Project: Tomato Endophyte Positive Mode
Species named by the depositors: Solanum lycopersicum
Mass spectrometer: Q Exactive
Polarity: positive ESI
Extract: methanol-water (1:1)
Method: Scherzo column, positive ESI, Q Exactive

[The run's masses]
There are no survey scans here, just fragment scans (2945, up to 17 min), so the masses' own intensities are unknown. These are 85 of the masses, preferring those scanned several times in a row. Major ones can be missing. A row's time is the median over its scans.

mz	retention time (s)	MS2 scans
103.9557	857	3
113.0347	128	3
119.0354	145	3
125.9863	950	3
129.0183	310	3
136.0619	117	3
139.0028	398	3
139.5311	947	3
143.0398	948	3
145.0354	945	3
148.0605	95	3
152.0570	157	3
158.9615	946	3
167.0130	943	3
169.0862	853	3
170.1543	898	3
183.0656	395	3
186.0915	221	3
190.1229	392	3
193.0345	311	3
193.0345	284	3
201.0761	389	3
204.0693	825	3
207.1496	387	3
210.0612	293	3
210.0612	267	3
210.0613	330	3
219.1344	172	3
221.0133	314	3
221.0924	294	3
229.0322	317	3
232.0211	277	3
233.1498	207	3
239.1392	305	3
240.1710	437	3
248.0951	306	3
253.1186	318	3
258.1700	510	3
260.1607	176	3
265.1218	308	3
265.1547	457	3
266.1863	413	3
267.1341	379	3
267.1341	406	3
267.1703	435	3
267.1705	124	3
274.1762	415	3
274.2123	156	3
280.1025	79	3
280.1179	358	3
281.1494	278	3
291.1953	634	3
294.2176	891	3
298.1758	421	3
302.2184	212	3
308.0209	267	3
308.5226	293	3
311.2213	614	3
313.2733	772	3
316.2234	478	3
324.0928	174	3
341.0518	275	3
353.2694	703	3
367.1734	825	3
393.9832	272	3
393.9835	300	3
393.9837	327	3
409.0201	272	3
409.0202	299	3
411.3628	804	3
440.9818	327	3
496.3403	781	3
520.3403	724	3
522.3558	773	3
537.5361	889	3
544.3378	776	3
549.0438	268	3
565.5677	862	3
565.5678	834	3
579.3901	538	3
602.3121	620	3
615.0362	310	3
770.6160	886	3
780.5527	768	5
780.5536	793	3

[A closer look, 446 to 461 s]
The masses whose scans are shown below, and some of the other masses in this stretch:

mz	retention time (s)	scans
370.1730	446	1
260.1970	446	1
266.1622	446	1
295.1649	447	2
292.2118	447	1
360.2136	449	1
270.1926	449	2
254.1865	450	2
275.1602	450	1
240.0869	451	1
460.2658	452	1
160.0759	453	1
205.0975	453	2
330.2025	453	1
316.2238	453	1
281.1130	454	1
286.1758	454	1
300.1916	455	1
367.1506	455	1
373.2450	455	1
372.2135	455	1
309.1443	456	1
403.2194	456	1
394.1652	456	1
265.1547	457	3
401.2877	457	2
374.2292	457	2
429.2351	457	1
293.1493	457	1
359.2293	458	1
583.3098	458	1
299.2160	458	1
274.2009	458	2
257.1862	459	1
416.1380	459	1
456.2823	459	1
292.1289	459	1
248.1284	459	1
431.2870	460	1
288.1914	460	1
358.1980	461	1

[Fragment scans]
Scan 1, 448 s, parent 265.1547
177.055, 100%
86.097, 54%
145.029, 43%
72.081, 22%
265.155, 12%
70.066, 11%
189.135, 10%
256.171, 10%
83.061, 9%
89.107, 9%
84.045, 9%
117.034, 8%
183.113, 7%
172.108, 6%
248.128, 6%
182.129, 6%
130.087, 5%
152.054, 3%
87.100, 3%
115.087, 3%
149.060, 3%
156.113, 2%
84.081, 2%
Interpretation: Likely Feruloylputrescine, COc1cc(C=CC(=O)NCCCCN)ccc1O (C14H20N2O3, [M+H]+). Likely class: Cinnamic acids and derivatives.
Assigned peaks:
  70.066 C4H8N+
  72.081 C4H10N+ (*CCCCN)
  83.061 C4H7N2+
  84.045 C4H6NO+
  86.097 C5H12N+
  89.107 C4H13N2+ (*NCCCCN)
  117.034 C8H5O+
  130.087 C6H12NO2+
  145.029 C9H5O2+
  177.055 C10H9O3+ feruloyl acylium
  183.113 C9H15N2O2+ (loss of C5H6O)
  248.128 C14H18NO3+ (loss of NH3)
  265.155 precursor
Structure candidates for C14H20N2O3 [M+H]+, most likely first:
  Feruloylputrescine, COc1cc(C=CC(=O)NCCCCN)ccc1O: 87%
  COc1ccc(C=CC(=O)NCCCCN)cc1O: 8%
  none of these: 5%

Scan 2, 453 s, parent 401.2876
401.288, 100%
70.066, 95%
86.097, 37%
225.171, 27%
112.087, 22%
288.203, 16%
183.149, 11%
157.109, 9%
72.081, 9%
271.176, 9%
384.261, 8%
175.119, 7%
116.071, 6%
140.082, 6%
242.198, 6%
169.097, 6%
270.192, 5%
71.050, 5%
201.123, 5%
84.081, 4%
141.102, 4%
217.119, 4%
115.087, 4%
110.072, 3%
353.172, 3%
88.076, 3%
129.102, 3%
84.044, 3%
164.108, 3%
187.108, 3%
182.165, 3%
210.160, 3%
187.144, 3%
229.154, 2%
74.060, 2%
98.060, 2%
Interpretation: Ion C18H37N6O4+, likely [M+H]+ of C18H36N6O4; structure open. Likely class: Polypeptides.
Assigned peaks:
  70.066 C4H8N+
  71.050 C4H7O+
  72.081 C4H10N+
  84.081 C5H10N+
  86.097 C5H12N+
  112.087 C5H10N3+
  115.087 C5H11N2O+
  116.071 C5H10NO2+
  140.082 C6H10N3O+
  141.102 C7H13N2O+
  157.109 C6H13N4O+
  169.097 C8H13N2O2+
  175.119 C6H15N4O2+
  183.149 C10H19N2O+
  201.123 C9H17N2O3+
  217.119 C9H17N2O4+
  225.171 C11H21N4O+
  242.198 C11H24N5O+
  270.192 C12H24N5O2+
  271.176 C12H23N4O3+
  288.203 C12H26N5O3+
  384.261 C18H34N5O4+ (loss of NH3)
  401.288 precursor
Structure candidates for C18H36N6O4 [M+H]+, most likely first:
  Arg-Ile-Ile, CCC(C)C(NC(=O)C(NC(=O)C(N)CCCN=C(N)N)C(C)CC)C(=O)O: 8%
  Arg-Ile-Leu, CCC(C)C(NC(=O)C(N)CCCN=C(N)N)C(=O)NC(CC(C)C)C(=O)O: 4%
  Arg-Leu-Ile, CCC(C)C(NC(=O)C(CC(C)C)NC(=O)C(N)CCCN=C(N)N)C(=O)O: 4%
  none of these: 84%

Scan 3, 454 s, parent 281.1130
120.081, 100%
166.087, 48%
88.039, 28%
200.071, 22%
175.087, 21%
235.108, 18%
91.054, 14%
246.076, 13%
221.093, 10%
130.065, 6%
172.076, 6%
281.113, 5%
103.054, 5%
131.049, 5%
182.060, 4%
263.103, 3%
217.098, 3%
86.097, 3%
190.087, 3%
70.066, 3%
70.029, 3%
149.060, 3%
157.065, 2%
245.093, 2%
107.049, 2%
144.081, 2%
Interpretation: Asp-Phe, C13H16N2O5, [M+H]+, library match (level 2). SMILES NC(CC(=O)O)C(=O)NC(Cc1ccccc1)C(=O)O. Class: Organic acids and derivatives > Carboxylic acids and derivatives.
Assigned peaks:
  70.029 C3H4NO+
  88.039 C3H6NO2+
  91.054 C7H7+ benzyl/tropylium
  103.054 C8H7+
  107.049 C7H7O+
  120.081 C8H10N+ phenylalanine immonium
  130.065 C9H8N+
  131.049 C9H7O+
  144.081 C10H10N+
  149.060 C9H9O2+ (*C(Cc1ccccc1)C(=O)O)
  157.065 C11H9O+
  166.087 C9H12NO2+ (*NC(Cc1ccccc1)C(=O)O)
  172.076 C11H10NO+
  175.087 C10H11N2O+
  182.060 C12H8NO+
  190.087 C11H12NO2+ (loss of C2H5NO3)
  200.071 C12H10NO2+
  217.098 C12H13N2O2+ (loss of CH2O2 + H2O)
  221.093 C11H13N2O3+ (*C(N)C(=O)NC(Cc1ccccc1)C(=O)O)
  235.108 C12H15N2O3+ (loss of CH2O2)
  245.093 C13H13N2O3+ (loss of 2 H2O)
  246.076 C13H12NO4+ (loss of H2O + NH3)
  263.103 C13H15N2O4+ (loss of H2O)
  281.113 precursor

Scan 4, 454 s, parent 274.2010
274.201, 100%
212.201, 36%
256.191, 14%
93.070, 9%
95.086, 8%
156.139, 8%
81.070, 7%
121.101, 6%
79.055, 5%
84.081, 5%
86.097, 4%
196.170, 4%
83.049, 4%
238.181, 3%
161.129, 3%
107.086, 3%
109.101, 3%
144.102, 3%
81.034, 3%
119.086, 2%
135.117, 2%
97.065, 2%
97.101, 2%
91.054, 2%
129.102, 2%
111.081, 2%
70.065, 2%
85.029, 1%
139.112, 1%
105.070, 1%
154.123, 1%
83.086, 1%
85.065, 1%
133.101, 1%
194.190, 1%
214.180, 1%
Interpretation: Ion C14H28NO4+, likely [M+H]+ of C14H27NO4; structure open.
Assigned peaks:
  70.065 C4H8N+
  79.055 C6H7+
  81.034 C5H5O+
  81.070 C6H9+
  83.049 C5H7O+
  84.081 C5H10N+
  86.097 C5H12N+
  91.054 C7H7+
  93.070 C7H9+
  95.086 C7H11+
  97.065 C6H9O+
  97.101 C7H13+
  107.086 C8H11+
  109.101 C8H13+
  111.081 C7H11O+
  119.086 C9H11+
  121.101 C9H13+
  135.117 C10H15+
  144.102 C7H14NO2+
  156.139 C9H18NO+
  196.170 C12H22NO+ (loss of C2H6O3)
  212.201 C13H26NO+ (loss of CH2O3)
  238.181 C14H24NO2+ (loss of 2 H2O)
  256.191 C14H26NO3+ (loss of H2O)
  274.201 precursor
Structure candidates for C14H27NO4 [M+H]+, most likely first:
  CC1NC(CCCCCC(O)CC(=O)O)CCC1O (in silico): 15%
  none of these: 85%

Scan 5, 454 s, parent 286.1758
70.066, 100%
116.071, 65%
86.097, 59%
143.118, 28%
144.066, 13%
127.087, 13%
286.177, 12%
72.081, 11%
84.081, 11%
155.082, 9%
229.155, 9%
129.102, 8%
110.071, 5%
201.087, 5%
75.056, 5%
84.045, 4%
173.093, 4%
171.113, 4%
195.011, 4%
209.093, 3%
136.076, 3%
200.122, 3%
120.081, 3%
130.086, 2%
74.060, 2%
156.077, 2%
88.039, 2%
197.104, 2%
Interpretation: Ion C13H24N3O4+, likely [M+H]+ of C13H23N3O4; structure open.
Assigned peaks:
  70.066 C4H8N+
  72.081 C4H10N+
  75.056 C2H7N2O+
  84.045 C4H6NO+
  84.081 C5H10N+
  86.097 C5H12N+
  110.071 C5H8N3+
  116.071 C5H10NO2+
  127.087 C6H11N2O+
  129.102 C6H13N2O+
  143.118 C7H15N2O+
  144.066 C6H10NO3+
  155.082 C7H11N2O2+
  201.087 C8H13N2O4+ (loss of C5H11N)
  229.155 C11H21N2O3+ (loss of C2H3NO)
  286.177 precursor
Structure candidates for C13H23N3O4 [M+H]+, most likely first:
  Gly-Pro-Ile, CCC(C)C(NC(=O)C1CCCN1C(=O)CN)C(=O)O: 15%
  Gly-Pro-Leu, CC(C)CC(NC(=O)C1CCCN1C(=O)CN)C(=O)O: 10%
  none of these: 75%

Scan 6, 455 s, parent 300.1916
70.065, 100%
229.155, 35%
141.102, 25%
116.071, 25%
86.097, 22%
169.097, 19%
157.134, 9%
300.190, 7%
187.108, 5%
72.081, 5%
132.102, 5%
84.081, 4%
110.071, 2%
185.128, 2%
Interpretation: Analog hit: diprotin A | CCC(C)C(N)C(=O)N1CCCC1C(=O)NC(C(=O)O)C(C)CC | [M+H]+ | delta -42.0470 | -C3H6. Likely C14H25N3O4, observed as [M+H]+. The link is tentative.
Assigned peaks:
  70.065 C4H8N+
  72.081 C4H10N+
  84.081 C5H10N+
  86.097 C5H12N+
  116.071 C5H10NO2+
  132.102 C6H14NO2+
  141.102 C7H13N2O+
  169.097 C8H13N2O2+
  187.108 C8H15N2O3+
  229.155 C11H21N2O3+ (loss of C3H5NO)
  300.190 precursor

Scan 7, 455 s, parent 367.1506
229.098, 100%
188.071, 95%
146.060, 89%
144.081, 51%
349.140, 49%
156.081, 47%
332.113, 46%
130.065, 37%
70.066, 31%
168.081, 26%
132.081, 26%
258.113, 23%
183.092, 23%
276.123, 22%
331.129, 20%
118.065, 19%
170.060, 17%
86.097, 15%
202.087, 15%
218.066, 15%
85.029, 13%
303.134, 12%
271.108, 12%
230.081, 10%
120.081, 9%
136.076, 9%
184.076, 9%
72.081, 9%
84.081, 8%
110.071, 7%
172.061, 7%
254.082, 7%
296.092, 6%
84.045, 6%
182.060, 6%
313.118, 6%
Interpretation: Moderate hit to 1-beta-D-Glucopyranosyl-L-tryptophan, NC(Cc1cn(C2OC(CO)C(O)C(O)C2O)c2ccccc12)C(=O)O; C17H22N2O7 as [M+H]+. The formula is firmer than the structure. Compound class: Nucleosides, nucleotides, and analogues > Nucleoside and nucleotide analogues.
Assigned peaks:
  85.029 C4H5O2+
  118.065 C8H8N+
  130.065 C9H8N+
  132.081 C9H10N+
  144.081 C10H10N+
  146.060 C9H8NO+
  156.081 C11H10N+
  168.081 C12H10N+
  170.060 C11H8NO+
  172.061 C7H10NO4+
  182.060 C12H8NO+
  183.092 C12H11N2+
  184.076 C12H10NO+
  188.071 C11H10NO2+
  202.087 C12H12NO2+
  218.066 C8H12NO6+
  229.098 C13H13N2O2+
  230.081 C13H12NO3+
  258.113 C15H16NO3+
  276.123 C15H18NO4+ (loss of C2H5NO3)
  303.134 C16H19N2O4+ (loss of CH2O2 + H2O)
  332.113 C17H18NO6+ (loss of H2O + NH3)

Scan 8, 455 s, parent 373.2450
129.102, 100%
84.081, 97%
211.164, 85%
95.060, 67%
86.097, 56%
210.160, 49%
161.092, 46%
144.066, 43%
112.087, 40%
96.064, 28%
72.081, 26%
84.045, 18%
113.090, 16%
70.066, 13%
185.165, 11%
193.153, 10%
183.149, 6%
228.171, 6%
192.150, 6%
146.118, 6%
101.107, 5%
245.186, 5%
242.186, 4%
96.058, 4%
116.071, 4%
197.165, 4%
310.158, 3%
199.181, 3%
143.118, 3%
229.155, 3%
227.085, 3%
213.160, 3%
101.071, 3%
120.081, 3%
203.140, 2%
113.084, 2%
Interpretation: Ion C17H33N4O5+, likely [M+H]+ of C17H32N4O5; structure open.
Assigned peaks:
  70.066 C4H8N+
  72.081 C4H10N+
  84.045 C4H6NO+
  84.081 C5H10N+
  86.097 C5H12N+
  95.060 C5H7N2+
  101.107 C5H13N2+
  112.087 C5H10N3+
  116.071 C5H10NO2+
  129.102 C6H13N2O+
  144.066 C6H10NO3+
  146.118 C7H16NO2+
  161.092 C6H13N2O3+
  183.149 C10H19N2O+
  185.165 C10H21N2O+
  192.150 C11H18N3+
  197.165 C11H21N2O+
  210.160 C11H20N3O+
  228.171 C11H22N3O2+
  242.186 C12H24N3O2+
  245.186 C12H25N2O3+

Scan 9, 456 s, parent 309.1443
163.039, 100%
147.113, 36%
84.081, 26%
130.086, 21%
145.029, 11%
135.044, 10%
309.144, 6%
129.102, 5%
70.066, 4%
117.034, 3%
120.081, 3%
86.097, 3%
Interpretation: Tentative: Caffeoyl lysine (C15H20N2O5, [M+H]+), Oc1cc(C=CC(=O)NCCCCC(N)C(=O)O)ccc1O, or a close isomer.
Assigned peaks:
  70.066 C4H8N+
  84.081 C5H10N+
  117.034 C8H5O+
  129.102 C6H13N2O+
  130.086 C6H12NO2+
  135.044 C8H7O2+
  145.029 C9H5O2+
  147.113 C6H15N2O2+
  163.039 C9H7O3+
  309.144 precursor

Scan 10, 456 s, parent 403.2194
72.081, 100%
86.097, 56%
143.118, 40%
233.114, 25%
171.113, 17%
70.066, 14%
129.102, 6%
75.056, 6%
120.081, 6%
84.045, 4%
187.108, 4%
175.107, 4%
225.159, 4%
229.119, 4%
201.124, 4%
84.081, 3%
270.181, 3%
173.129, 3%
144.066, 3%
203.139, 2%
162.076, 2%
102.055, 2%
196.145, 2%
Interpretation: Ion C17H31N4O7+, likely [M+H]+ of C17H30N4O7; structure open.
Assigned peaks:
  70.066 C4H8N+
  72.081 C4H10N+
  75.056 C2H7N2O+
  84.045 C4H6NO+
  86.097 C5H12N+
  120.081 C8H10N+
  129.102 C6H13N2O+
  143.118 C7H15N2O+
  171.113 C8H15N2O2+
  187.108 C8H15N2O3+
  233.114 C9H17N2O5+
Structure candidates for C17H30N4O7 [M+H]+, most likely first:
  CC(C)CC(NC(=O)CN)C(=O)NC(C(=O)NC(CC(=O)O)C(=O)O)C(C)C (in silico): 7%
  CCC(C)C(NC(=O)CN)C(=O)NC(C(=O)NC(CC(=O)O)C(=O)O)C(C)C (in silico): 4%
  none of these: 89%

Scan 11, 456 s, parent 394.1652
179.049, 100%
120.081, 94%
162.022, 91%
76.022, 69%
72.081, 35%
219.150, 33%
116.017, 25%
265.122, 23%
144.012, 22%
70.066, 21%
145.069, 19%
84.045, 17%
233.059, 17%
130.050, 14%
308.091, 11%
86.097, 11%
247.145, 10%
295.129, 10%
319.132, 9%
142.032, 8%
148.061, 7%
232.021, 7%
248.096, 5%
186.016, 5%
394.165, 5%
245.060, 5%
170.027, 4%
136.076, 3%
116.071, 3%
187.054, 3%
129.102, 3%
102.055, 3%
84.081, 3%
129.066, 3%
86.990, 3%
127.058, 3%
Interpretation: Ion C15H28N3O7S+, likely [M+H]+ of C15H27N3O7S; structure open. Likely class: Carboxylic acids and derivatives.
Assigned peaks:
  70.066 C4H8N+
  72.081 C4H10N+
  76.022 C2H6NS+
  84.045 C4H6NO+
  86.097 C5H12N+
  116.017 C4H6NOS+
  120.081 C8H10N+
  130.050 C5H8NO3+
  142.032 C6H8NOS+
  144.012 C5H6NO2S+
  145.069 C7H13OS+
  148.061 C5H10NO4+
  162.022 C5H8NO3S+
  219.150 C13H19N2O+
  233.059 C8H13N2O4S+
  245.060 C9H13N2O4S+
  247.145 C14H19N2O2+
  248.096 C10H18NO4S+
  265.122 C10H21N2O4S+
  295.129 C14H19N2O5+
  308.091 C10H18N3O6S+ (loss of C5H10O)
  319.132 C13H23N2O5S+ (loss of C2H5NO2)
  394.165 precursor
Structure candidates for C15H27N3O7S [M+H]+, most likely first:
  CC(C)(CCO)SCC(NC(=O)CCC(N)C(=O)O)C(=O)NCC(=O)O: 14%
  none of these: 86%

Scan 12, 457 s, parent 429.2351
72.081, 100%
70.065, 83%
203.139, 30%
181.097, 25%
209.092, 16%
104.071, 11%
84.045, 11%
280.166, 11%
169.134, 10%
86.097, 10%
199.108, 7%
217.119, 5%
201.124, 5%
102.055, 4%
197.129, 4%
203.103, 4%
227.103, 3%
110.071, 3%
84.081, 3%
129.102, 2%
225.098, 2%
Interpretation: Ion C19H33N4O7+, likely [M+H]+ of C19H32N4O7; structure open.
Assigned peaks:
  70.065 C4H8N+
  72.081 C4H10N+
  84.045 C4H6NO+
  86.097 C5H12N+
  102.055 C4H8NO2+
  104.071 C4H10NO2+
  169.134 C9H17N2O+
  181.097 C9H13N2O2+
  197.129 C10H17N2O2+
  199.108 C9H15N2O3+
  201.124 C9H17N2O3+
  203.139 C9H19N2O3+
  209.092 C10H13N2O3+
  217.119 C9H17N2O4+
  280.166 C14H22N3O3+

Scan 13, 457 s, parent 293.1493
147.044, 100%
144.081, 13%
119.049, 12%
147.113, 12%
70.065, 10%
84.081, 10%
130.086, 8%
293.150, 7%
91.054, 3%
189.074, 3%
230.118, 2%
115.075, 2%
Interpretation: Ion C15H21N2O4+, likely [M+H]+ of C15H20N2O4; structure open.
Assigned peaks:
  70.065 C4H8N+
  84.081 C5H10N+
  119.049 C8H7O+
  130.086 C6H12NO2+
  144.081 C10H10N+
  147.044 C9H7O2+
  147.113 C6H15N2O2+
  293.150 precursor

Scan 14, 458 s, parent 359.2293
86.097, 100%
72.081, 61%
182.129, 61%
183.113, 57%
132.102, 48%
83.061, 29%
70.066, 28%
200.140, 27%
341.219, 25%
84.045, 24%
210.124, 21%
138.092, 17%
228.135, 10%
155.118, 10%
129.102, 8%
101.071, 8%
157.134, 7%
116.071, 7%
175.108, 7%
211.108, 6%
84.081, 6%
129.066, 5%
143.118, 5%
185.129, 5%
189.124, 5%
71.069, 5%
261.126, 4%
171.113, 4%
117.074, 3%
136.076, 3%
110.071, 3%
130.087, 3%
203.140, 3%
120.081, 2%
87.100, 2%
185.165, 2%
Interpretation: Ion C16H31N4O5+, likely [M+H]+ of C16H30N4O5; structure open.
Assigned peaks:
  70.066 C4H8N+
  72.081 C4H10N+
  83.061 C4H7N2+
  84.045 C4H6NO+
  84.081 C5H10N+
  86.097 C5H12N+
  101.071 C4H9N2O+
  116.071 C5H10NO2+
  129.066 C5H9N2O2+
  129.102 C6H13N2O+
  132.102 C6H14NO2+
  138.092 C8H12NO+
  143.118 C7H15N2O+
  155.118 C8H15N2O+
  157.134 C8H17N2O+
  175.108 C7H15N2O3+
  182.129 C9H16N3O+
  183.113 C9H15N2O2+
  185.129 C9H17N2O2+
  189.124 C8H17N2O3+
  200.140 C9H18N3O2+
  210.124 C10H16N3O2+
  211.108 C10H15N2O3+
  228.135 C10H18N3O3+
  341.219 C16H29N4O4+ (loss of H2O)

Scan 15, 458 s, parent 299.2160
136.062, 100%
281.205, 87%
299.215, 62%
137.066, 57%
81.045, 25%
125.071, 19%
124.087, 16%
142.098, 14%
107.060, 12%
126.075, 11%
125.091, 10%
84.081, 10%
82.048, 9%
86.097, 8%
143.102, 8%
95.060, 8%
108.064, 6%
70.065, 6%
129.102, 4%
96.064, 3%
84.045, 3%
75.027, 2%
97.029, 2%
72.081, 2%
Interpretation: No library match. Formula: undetermined. Neutral losses: H2O to 281.205. Low-mass fragments fit 125.071 C6H9N2O+, 95.060 C5H7N2+, 86.097 C5H12N+, 84.081 C5H10N+, 81.045 C4H5N2+, 70.065 C4H8N+.

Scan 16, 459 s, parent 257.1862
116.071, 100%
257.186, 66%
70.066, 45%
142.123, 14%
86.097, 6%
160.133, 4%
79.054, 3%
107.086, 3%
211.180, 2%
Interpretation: Ion C13H25N2O3+, likely [M+H]+ of C13H24N2O3; structure open. Likely class: Carboxylic acids and derivatives.
Assigned peaks:
  70.066 C4H8N+
  86.097 C5H12N+
  116.071 C5H10NO2+
  142.123 C8H16NO+
  160.133 C8H18NO2+ (loss of C5H7NO)
  257.186 precursor
Structure candidates for C13H24N2O3 [M+H]+, most likely first:
  NCCCCCCCC(=O)N1CCCC1C(=O)O (in silico): 22%
  none of these: 78%

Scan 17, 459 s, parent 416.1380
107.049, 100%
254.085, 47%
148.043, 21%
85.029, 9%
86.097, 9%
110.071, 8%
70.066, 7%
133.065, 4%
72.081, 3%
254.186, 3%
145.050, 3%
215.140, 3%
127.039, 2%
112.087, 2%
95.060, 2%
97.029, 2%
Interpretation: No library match. Formula: undetermined. Neutral losses: C6H10O5 to 254.085. Low-mass fragments fit 110.071 C5H8N3+, 107.049 C7H7O+, 86.097 C5H12N+, 85.029 C4H5O2+, 70.066 C4H8N+.

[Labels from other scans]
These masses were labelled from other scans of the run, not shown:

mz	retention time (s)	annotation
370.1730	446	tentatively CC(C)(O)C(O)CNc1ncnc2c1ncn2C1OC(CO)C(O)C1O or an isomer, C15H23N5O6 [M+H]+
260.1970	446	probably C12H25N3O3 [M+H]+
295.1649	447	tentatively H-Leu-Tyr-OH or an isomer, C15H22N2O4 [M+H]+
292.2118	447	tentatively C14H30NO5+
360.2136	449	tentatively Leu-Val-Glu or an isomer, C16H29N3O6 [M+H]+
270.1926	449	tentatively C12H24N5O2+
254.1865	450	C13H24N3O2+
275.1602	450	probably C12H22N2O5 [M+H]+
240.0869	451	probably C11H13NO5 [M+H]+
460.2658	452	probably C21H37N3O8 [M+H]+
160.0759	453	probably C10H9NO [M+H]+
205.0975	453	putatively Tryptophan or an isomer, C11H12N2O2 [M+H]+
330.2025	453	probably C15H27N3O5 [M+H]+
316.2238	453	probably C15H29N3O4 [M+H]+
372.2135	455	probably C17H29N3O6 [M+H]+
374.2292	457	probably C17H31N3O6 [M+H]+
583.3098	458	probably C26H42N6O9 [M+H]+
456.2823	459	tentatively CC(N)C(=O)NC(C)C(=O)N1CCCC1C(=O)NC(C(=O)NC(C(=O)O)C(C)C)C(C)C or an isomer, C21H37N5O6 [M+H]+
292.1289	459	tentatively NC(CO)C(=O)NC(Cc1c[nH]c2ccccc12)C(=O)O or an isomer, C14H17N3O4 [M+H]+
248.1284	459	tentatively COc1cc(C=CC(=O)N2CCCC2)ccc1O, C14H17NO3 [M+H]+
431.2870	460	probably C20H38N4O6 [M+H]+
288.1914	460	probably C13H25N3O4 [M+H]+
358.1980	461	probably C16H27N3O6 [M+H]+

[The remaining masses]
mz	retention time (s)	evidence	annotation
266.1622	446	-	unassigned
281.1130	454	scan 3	putatively Asp-Phe, C13H16N2O5 [M+H]+
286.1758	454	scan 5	probably C13H23N3O4 [M+H]+
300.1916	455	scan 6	probably C14H25N3O4 [M+H]+
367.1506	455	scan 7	tentatively 1-beta-D-Glucopyranosyl-L-tryptophan or an isomer, C17H22N2O7 [M+H]+
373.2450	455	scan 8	probably C17H32N4O5 [M+H]+
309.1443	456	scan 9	tentatively Caffeoyl lysine or an isomer, C15H20N2O5 [M+H]+
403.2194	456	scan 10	probably C17H30N4O7 [M+H]+
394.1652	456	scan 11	probably C15H27N3O7S [M+H]+
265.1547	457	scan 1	likely Feruloylputrescine, C14H20N2O3 [M+H]+
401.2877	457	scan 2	probably C18H36N6O4 [M+H]+
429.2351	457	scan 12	probably C19H32N4O7 [M+H]+
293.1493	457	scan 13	probably C15H20N2O4 [M+H]+
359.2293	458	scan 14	probably C16H30N4O5 [M+H]+
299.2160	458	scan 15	unassigned
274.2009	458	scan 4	probably C14H27NO4 [M+H]+
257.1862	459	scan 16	probably C13H24N2O3 [M+H]+
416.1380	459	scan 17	unassigned